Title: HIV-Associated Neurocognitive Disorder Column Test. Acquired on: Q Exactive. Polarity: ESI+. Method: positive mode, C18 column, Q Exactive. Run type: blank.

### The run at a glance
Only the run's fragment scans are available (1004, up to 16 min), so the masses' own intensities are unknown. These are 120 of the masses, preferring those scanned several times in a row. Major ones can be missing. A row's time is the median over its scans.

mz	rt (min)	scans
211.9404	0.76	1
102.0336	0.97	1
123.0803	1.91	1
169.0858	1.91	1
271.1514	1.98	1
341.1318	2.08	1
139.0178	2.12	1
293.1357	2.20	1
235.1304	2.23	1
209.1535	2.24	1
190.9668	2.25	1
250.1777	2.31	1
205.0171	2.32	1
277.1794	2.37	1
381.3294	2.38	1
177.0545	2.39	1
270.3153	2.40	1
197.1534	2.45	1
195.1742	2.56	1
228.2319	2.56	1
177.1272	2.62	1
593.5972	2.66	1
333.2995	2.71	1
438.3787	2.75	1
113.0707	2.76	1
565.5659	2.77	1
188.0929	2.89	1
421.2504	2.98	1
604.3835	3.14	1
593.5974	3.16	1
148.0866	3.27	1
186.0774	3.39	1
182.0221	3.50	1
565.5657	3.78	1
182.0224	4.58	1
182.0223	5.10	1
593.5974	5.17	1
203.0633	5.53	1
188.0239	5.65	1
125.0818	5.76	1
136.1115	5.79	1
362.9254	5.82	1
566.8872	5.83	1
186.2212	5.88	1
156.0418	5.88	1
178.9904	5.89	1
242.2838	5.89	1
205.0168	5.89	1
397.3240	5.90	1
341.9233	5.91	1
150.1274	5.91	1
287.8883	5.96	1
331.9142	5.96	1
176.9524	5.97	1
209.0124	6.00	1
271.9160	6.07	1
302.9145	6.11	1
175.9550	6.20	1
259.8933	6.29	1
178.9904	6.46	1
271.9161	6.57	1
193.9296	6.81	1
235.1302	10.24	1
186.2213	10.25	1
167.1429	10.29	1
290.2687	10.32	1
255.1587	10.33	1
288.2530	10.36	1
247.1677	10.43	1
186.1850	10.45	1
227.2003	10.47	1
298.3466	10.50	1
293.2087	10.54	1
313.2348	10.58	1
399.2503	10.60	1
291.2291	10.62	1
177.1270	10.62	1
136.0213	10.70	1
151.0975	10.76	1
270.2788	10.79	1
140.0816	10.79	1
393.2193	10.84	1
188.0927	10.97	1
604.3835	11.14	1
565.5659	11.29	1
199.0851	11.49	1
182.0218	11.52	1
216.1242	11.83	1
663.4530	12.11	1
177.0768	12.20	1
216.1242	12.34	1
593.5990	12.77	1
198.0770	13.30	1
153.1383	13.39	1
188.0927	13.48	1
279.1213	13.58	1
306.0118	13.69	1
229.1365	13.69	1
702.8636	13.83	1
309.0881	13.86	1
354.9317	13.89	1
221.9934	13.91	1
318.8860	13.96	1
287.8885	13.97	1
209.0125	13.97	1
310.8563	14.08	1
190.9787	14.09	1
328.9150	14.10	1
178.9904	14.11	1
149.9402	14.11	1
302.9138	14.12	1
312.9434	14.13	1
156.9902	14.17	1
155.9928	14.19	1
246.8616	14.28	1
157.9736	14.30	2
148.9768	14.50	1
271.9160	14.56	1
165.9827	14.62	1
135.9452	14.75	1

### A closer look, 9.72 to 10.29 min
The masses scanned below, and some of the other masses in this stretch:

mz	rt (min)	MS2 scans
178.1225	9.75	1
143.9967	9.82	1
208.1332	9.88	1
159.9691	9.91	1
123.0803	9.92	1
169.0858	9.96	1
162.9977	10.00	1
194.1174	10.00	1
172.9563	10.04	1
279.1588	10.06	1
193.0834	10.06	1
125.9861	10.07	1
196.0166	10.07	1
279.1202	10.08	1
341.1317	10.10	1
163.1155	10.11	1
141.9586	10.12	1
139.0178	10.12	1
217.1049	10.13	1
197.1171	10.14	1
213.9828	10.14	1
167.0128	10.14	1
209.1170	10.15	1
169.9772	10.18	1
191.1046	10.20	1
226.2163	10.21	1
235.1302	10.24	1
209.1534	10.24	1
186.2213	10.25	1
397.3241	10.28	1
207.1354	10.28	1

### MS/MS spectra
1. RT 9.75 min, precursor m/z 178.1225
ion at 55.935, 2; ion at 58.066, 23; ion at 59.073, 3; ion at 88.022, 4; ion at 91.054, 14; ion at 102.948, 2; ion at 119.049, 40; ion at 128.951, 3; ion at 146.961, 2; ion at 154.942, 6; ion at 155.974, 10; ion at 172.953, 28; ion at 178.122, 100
Ion formula C11H16NO+; adduct and structure open. Confidence 1.00.
Fragment ions: 178.122 = C11H16NO+ precursor; 119.049 = C8H7O+ loss of C3H9N; 91.054 = C7H7+ loss of C4H9NO; 58.066 = C3H8N+
Candidates for C11H16NO [M]+, with the chance of each: (2-formylphenyl)methyl-trimethylazanium, C[N+](C)(C)Cc1ccccc1C=O 0.12; trimethyl(phenacyl)azanium, C[N+](C)(C)CC(=O)c1ccccc1 0.12; (3-formylphenyl)methyl-trimethylazanium, C[N+](C)(C)Cc1cccc(C=O)c1 0.11; (4-formylphenyl)methyl-trimethylazanium, C[N+](C)(C)Cc1ccc(C=O)cc1 0.05; none of these 0.60

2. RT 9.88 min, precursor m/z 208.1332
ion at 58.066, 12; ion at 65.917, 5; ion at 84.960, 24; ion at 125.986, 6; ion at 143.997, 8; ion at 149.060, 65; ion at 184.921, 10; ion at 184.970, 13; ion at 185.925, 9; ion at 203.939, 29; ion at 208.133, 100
Ion formula probably C12H18NO2+. This spectrum alone may not be enough to confirm it.

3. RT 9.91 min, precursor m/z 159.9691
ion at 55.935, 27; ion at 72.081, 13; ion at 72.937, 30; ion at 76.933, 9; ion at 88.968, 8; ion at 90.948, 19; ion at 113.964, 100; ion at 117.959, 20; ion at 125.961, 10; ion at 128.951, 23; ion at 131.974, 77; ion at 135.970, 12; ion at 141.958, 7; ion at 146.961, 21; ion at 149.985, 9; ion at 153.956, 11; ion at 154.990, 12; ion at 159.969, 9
Likely inorganic or metal-containing ion. Confidence 0.80.

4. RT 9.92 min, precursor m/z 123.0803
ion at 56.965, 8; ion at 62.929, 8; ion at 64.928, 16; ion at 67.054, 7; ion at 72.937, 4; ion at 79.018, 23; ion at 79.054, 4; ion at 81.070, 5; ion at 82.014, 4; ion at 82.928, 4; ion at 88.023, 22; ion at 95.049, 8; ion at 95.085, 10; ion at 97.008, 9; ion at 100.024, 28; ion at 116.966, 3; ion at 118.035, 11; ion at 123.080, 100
Likely formula C8H10O ([M+H]+, ion C8H11O+).

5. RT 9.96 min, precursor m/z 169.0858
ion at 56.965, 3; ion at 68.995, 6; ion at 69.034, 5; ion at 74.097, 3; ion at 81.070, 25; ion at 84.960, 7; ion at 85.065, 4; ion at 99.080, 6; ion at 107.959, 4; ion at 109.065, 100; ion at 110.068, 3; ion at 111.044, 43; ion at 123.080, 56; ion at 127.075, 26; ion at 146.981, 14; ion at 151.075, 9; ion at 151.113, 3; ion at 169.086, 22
Likely formula C9H12O3 ([M+H]+, ion C9H13O3+). Confidence 0.95.
Fragment ions: 169.086 = C9H13O3+ precursor; 151.075 = C9H11O2+ loss of H2O; 127.075 = C7H11O2+ loss of C2H2O; 123.080 = C8H11O+ loss of CH2O2; 111.044 = C6H7O2+ loss of C3H6O; 109.065 = C7H9O+ loss of C2H4O2; 99.080 = C6H11O+ loss of C3H2O2; 81.070 = C6H9+ loss of C3H4O3; 69.034 = C4H5O+
Candidates for C9H12O3 [M+H]+, with the chance of each: 3-methyl-2-(3-oxobutyl)-2H-furan-5-one, CC(=O)CCC1OC(=O)C=C1C 0.22; 3,5-dimethyl-5-(2-oxopropyl)furan-2-one, CC(=O)CC1(C)C=C(C)C(=O)O1 0.10; CC(=O)CCC1=C(C)COC1=O (in silico) 0.05; none of these 0.63

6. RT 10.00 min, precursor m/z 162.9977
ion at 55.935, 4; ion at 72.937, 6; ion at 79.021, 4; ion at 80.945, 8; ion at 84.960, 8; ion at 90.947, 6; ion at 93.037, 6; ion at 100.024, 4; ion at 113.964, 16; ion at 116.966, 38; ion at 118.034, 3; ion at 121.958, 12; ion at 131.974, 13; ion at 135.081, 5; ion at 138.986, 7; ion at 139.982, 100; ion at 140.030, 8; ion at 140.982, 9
Likely inorganic or metal-containing ion. Confidence 0.80.

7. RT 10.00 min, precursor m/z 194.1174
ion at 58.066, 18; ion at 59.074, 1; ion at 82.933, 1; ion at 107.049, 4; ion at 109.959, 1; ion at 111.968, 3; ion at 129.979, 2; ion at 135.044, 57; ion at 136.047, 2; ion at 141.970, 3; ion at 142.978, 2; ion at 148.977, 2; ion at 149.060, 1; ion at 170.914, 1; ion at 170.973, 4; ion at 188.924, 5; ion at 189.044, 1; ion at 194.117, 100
Ion formula probably C11H16NO2+. This spectrum alone may not be enough to confirm it. Confidence 0.84.
Fragment ions: 194.117 = C11H16NO2+ precursor; 135.044 = C8H7O2+ loss of C3H9N; 107.049 = C7H7O+ loss of C4H9NO; 58.066 = C3H8N+
Candidates for C11H16NO2 [M]+, with the chance of each: (4-carboxyphenyl)methyl-trimethylazanium, C[N+](C)(C)Cc1ccc(C(=O)O)cc1 0.41; (3-carboxyphenyl)methyl-trimethylazanium, C[N+](C)(C)Cc1cccc(C(=O)O)c1 0.04; none of these 0.55

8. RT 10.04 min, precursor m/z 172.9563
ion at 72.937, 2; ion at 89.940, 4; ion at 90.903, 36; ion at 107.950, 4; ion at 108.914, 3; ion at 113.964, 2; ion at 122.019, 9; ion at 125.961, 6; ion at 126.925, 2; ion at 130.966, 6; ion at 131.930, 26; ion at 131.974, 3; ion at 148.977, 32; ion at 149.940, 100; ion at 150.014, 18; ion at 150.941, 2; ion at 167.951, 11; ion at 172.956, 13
Likely inorganic or metal-containing ion. Confidence 0.80.

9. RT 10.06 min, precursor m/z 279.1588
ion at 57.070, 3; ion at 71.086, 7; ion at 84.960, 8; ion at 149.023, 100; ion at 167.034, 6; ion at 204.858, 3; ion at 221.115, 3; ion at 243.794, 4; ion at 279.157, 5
[M+H]+ of C16H22O4; a weak lead is MEHP, CCCCC(CC)COC(=O)c1ccccc1C(=O)O or something close to it. Confidence 0.65.
Fragment ions: 279.157 = C16H23O4+ precursor; 167.034 = C8H7O4+; 149.023 = C8H5O3+; 71.086 = C5H11+
Candidates for C16H22O4 [M+H]+, with the chance of each: MEHP, CCCCC(CC)COC(=O)c1ccccc1C(=O)O 0.33; Octyl hydrogen phthalate, CCCCCCCCOC(=O)c1ccccc1C(=O)O 0.04; none of these 0.63

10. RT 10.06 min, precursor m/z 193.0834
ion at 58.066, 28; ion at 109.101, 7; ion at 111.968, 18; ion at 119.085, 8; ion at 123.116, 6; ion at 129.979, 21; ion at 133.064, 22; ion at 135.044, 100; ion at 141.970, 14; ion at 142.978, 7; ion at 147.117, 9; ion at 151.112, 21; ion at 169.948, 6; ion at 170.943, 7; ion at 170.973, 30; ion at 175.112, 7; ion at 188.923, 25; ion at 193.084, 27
Ion formula probably C9H14NaO3+. This spectrum alone may not be enough to confirm it.

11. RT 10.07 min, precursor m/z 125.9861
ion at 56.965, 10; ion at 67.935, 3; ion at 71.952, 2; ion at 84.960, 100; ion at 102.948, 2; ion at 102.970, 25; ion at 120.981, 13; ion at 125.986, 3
Likely calcium adduct ion: CaC3H4NO2+. Confidence 0.65.

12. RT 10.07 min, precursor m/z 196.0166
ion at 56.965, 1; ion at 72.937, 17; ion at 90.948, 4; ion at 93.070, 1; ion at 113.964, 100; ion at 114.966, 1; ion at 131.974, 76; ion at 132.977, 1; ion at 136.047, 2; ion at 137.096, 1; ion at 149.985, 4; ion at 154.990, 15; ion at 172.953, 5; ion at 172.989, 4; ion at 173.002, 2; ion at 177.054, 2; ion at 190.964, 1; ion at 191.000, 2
Likely inorganic or metal-containing ion. Confidence 0.80.

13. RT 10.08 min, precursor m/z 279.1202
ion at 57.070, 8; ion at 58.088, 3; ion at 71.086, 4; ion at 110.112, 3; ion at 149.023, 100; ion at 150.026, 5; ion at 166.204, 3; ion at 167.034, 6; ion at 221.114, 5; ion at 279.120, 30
Tentative formulas, best first: C13H20NaO5+ 0.09.

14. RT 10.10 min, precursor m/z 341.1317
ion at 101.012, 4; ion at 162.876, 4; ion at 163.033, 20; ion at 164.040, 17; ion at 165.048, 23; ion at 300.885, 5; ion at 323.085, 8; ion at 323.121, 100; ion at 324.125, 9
Ion formula probably C19H21N2O2S+. Confidence 0.56.
Fragment ions: 323.121 = C19H19N2OS+ loss of H2O; 165.048 = C8H9N2S+; 164.040 = C8H8N2S+•; 163.033 = C8H7N2S+

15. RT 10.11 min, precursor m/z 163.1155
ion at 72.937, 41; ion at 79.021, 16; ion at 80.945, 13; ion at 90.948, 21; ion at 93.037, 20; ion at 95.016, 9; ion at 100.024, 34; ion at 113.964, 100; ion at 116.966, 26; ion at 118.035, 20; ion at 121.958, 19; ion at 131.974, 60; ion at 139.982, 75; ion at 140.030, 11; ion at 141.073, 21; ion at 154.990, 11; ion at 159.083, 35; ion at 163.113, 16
Ion formula probably C8H19OS+. This spectrum alone may not be enough to confirm it. Some main peaks are unassigned, so the spectrum may be mixed.

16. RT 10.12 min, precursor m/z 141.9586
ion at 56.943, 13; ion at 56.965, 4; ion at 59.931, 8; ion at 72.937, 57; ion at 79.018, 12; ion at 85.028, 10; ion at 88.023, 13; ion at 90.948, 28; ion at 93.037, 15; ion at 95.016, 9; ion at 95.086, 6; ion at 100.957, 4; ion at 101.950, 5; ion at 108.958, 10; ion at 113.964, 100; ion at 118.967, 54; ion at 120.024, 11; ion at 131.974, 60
Likely inorganic or metal-containing ion. Confidence 0.80.

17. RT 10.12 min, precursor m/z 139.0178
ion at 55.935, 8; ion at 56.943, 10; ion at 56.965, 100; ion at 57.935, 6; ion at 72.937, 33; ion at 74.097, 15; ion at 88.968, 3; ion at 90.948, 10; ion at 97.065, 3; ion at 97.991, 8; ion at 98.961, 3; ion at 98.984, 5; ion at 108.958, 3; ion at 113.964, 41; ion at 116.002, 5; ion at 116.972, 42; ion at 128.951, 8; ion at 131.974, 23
Likely inorganic or metal-containing ion. Confidence 0.80.

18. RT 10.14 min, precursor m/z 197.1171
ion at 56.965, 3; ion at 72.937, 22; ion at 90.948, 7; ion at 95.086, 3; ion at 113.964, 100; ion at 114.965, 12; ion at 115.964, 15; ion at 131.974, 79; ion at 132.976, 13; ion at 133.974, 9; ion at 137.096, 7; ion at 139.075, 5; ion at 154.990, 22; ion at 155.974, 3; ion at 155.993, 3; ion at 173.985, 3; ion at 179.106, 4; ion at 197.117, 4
Likely formula C11H16O3 ([M+H]+, ion C11H17O3+). Some main peaks are unassigned, so the spectrum may be mixed.

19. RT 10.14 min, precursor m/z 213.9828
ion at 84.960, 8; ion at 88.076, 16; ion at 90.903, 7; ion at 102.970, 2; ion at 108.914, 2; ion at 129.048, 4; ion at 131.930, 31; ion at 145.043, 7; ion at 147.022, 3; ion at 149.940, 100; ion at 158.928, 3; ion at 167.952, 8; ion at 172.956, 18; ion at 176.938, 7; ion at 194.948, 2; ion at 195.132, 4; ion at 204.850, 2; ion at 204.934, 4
Likely inorganic or metal-containing ion. Confidence 0.80.

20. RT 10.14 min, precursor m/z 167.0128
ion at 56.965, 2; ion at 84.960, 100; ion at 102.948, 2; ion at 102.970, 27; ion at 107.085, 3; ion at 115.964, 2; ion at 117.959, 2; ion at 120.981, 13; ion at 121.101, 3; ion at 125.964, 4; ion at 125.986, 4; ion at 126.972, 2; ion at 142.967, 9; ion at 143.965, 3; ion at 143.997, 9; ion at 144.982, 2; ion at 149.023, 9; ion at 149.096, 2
Likely inorganic or metal-containing ion. Confidence 0.80.

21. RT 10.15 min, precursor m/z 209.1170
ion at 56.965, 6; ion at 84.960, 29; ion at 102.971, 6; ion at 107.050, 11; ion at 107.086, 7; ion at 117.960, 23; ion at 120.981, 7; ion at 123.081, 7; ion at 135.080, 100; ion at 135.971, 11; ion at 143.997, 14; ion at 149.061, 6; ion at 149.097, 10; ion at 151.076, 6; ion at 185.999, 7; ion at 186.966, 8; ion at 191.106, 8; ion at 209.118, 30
Ion formula probably C12H17O3+. This spectrum alone may not be enough to confirm it. Confidence 0.83.
Fragment ions: 209.118 = C12H17O3+ precursor; 191.106 = C12H15O2+ loss of H2O; 151.076 = C9H11O2+ loss of C3H6O; 149.097 = C10H13O+ loss of C2H4O2; 135.080 = C9H11O+ loss of C3H6O2; 123.081 = C8H11O+ loss of C4H6O2; 107.086 = C8H11+; 107.050 = C7H7O+

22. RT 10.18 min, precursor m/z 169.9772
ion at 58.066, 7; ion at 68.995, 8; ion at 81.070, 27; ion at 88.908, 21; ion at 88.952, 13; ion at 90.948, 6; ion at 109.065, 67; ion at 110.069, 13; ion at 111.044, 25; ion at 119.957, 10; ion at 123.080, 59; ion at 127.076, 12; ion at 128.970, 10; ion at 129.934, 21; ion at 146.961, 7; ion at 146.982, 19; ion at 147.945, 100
Likely inorganic or metal-containing ion. Confidence 0.80.

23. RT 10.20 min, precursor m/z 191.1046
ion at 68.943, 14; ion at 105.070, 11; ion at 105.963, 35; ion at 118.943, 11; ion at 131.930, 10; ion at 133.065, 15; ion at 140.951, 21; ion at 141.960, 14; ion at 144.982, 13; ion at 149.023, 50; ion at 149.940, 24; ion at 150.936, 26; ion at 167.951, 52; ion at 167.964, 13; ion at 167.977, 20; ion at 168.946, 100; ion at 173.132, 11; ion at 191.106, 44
Small ions: 105.070 C8H9+.

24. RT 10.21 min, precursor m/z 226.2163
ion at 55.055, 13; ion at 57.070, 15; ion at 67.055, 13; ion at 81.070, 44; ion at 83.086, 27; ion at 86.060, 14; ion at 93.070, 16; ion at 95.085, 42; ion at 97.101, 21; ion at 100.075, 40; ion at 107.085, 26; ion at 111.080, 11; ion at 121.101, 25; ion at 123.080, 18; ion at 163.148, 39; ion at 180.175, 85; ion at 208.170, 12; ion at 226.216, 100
Ion formula C14H28NO+; adduct and structure open. Confidence 0.99.
Fragment ions: 226.216 = C14H28NO+ precursor; 180.175 = C12H22N+ loss of C2H6O; 163.148 = C12H19+; 123.080 = C8H11O+; 121.101 = C9H13+; 111.080 = C7H11O+; 107.085 = C8H11+; 100.075 = C5H10NO+; 97.101 = C7H13+; 95.085 = C7H11+; 93.070 = C7H9+; 86.060 = C4H8NO+; 83.086 = C6H11+; 81.070 = C6H9+; 67.055 = C5H7+; 57.070 = C4H9+; 55.055 = C4H7+

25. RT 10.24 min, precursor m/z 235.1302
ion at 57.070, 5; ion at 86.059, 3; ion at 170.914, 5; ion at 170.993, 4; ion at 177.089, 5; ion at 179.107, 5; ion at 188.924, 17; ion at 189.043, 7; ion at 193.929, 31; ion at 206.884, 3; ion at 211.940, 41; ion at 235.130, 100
Small ions: 86.059 C4H8NO+, 57.070 C4H9+.

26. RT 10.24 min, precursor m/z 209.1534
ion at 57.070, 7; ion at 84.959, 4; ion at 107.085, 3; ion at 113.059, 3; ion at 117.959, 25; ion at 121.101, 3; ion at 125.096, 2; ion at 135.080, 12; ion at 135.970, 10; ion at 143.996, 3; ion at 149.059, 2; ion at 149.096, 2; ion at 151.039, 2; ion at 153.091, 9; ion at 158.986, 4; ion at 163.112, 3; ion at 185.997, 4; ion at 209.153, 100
Ion formula probably C13H21O2+. This spectrum alone may not be enough to confirm it.

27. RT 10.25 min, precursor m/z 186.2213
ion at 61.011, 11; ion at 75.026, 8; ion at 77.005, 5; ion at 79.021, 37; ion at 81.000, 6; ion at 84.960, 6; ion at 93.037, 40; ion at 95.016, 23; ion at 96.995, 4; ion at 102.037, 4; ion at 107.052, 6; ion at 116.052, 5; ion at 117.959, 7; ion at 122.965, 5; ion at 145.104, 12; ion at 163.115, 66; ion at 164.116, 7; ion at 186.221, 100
Ion formula probably C12H28N+. Possibly formed in the source. Some main peaks are unassigned, so the spectrum may be mixed.

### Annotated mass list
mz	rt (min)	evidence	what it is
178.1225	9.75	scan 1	C11H16NO+
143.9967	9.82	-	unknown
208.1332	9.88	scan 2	tentatively C12H18NO2+
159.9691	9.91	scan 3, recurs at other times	probably an inorganic or metal-containing ion (perhaps background, or a peak's tail)
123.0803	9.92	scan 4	probably C8H10O [M+H]+
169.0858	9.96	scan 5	probably C9H12O3 [M+H]+
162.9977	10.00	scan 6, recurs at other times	probably an inorganic or metal-containing ion (perhaps background, or a peak's tail)
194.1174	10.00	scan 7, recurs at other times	tentatively C11H16NO2+ (perhaps background, or a peak's tail)
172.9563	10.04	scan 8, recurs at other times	probably an inorganic or metal-containing ion (perhaps background, or a peak's tail)
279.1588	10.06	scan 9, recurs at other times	tentatively MEHP or an isomer, C16H22O4 [M+H]+, usually a lab contaminant (perhaps background, or a peak's tail)
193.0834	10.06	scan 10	tentatively C9H14NaO3+
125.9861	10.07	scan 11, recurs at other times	probably a calcium adduct ion (perhaps background, or a peak's tail)
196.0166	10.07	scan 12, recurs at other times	probably an inorganic or metal-containing ion (perhaps background, or a peak's tail)
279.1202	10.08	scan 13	unknown
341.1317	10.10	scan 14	tentatively C19H21N2O2S+
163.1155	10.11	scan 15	tentatively C8H19OS+ (the spectrum may be mixed)
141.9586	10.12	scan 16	probably an inorganic or metal-containing ion
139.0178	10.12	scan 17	probably an inorganic or metal-containing ion
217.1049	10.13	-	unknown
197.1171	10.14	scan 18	probably C11H16O3 [M+H]+ (the spectrum may be mixed)
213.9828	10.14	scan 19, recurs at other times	probably an inorganic or metal-containing ion (perhaps background, or a peak's tail)
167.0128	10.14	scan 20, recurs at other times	probably an inorganic or metal-containing ion (perhaps background, or a peak's tail)
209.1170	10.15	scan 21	tentatively C12H17O3+
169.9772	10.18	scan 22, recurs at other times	probably an inorganic or metal-containing ion (perhaps background, or a peak's tail)
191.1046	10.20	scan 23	unknown
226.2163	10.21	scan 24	C14H28NO+
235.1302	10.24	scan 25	unknown
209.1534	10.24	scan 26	tentatively C13H21O2+
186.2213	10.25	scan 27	tentatively C12H28N+ (the spectrum may be mixed)
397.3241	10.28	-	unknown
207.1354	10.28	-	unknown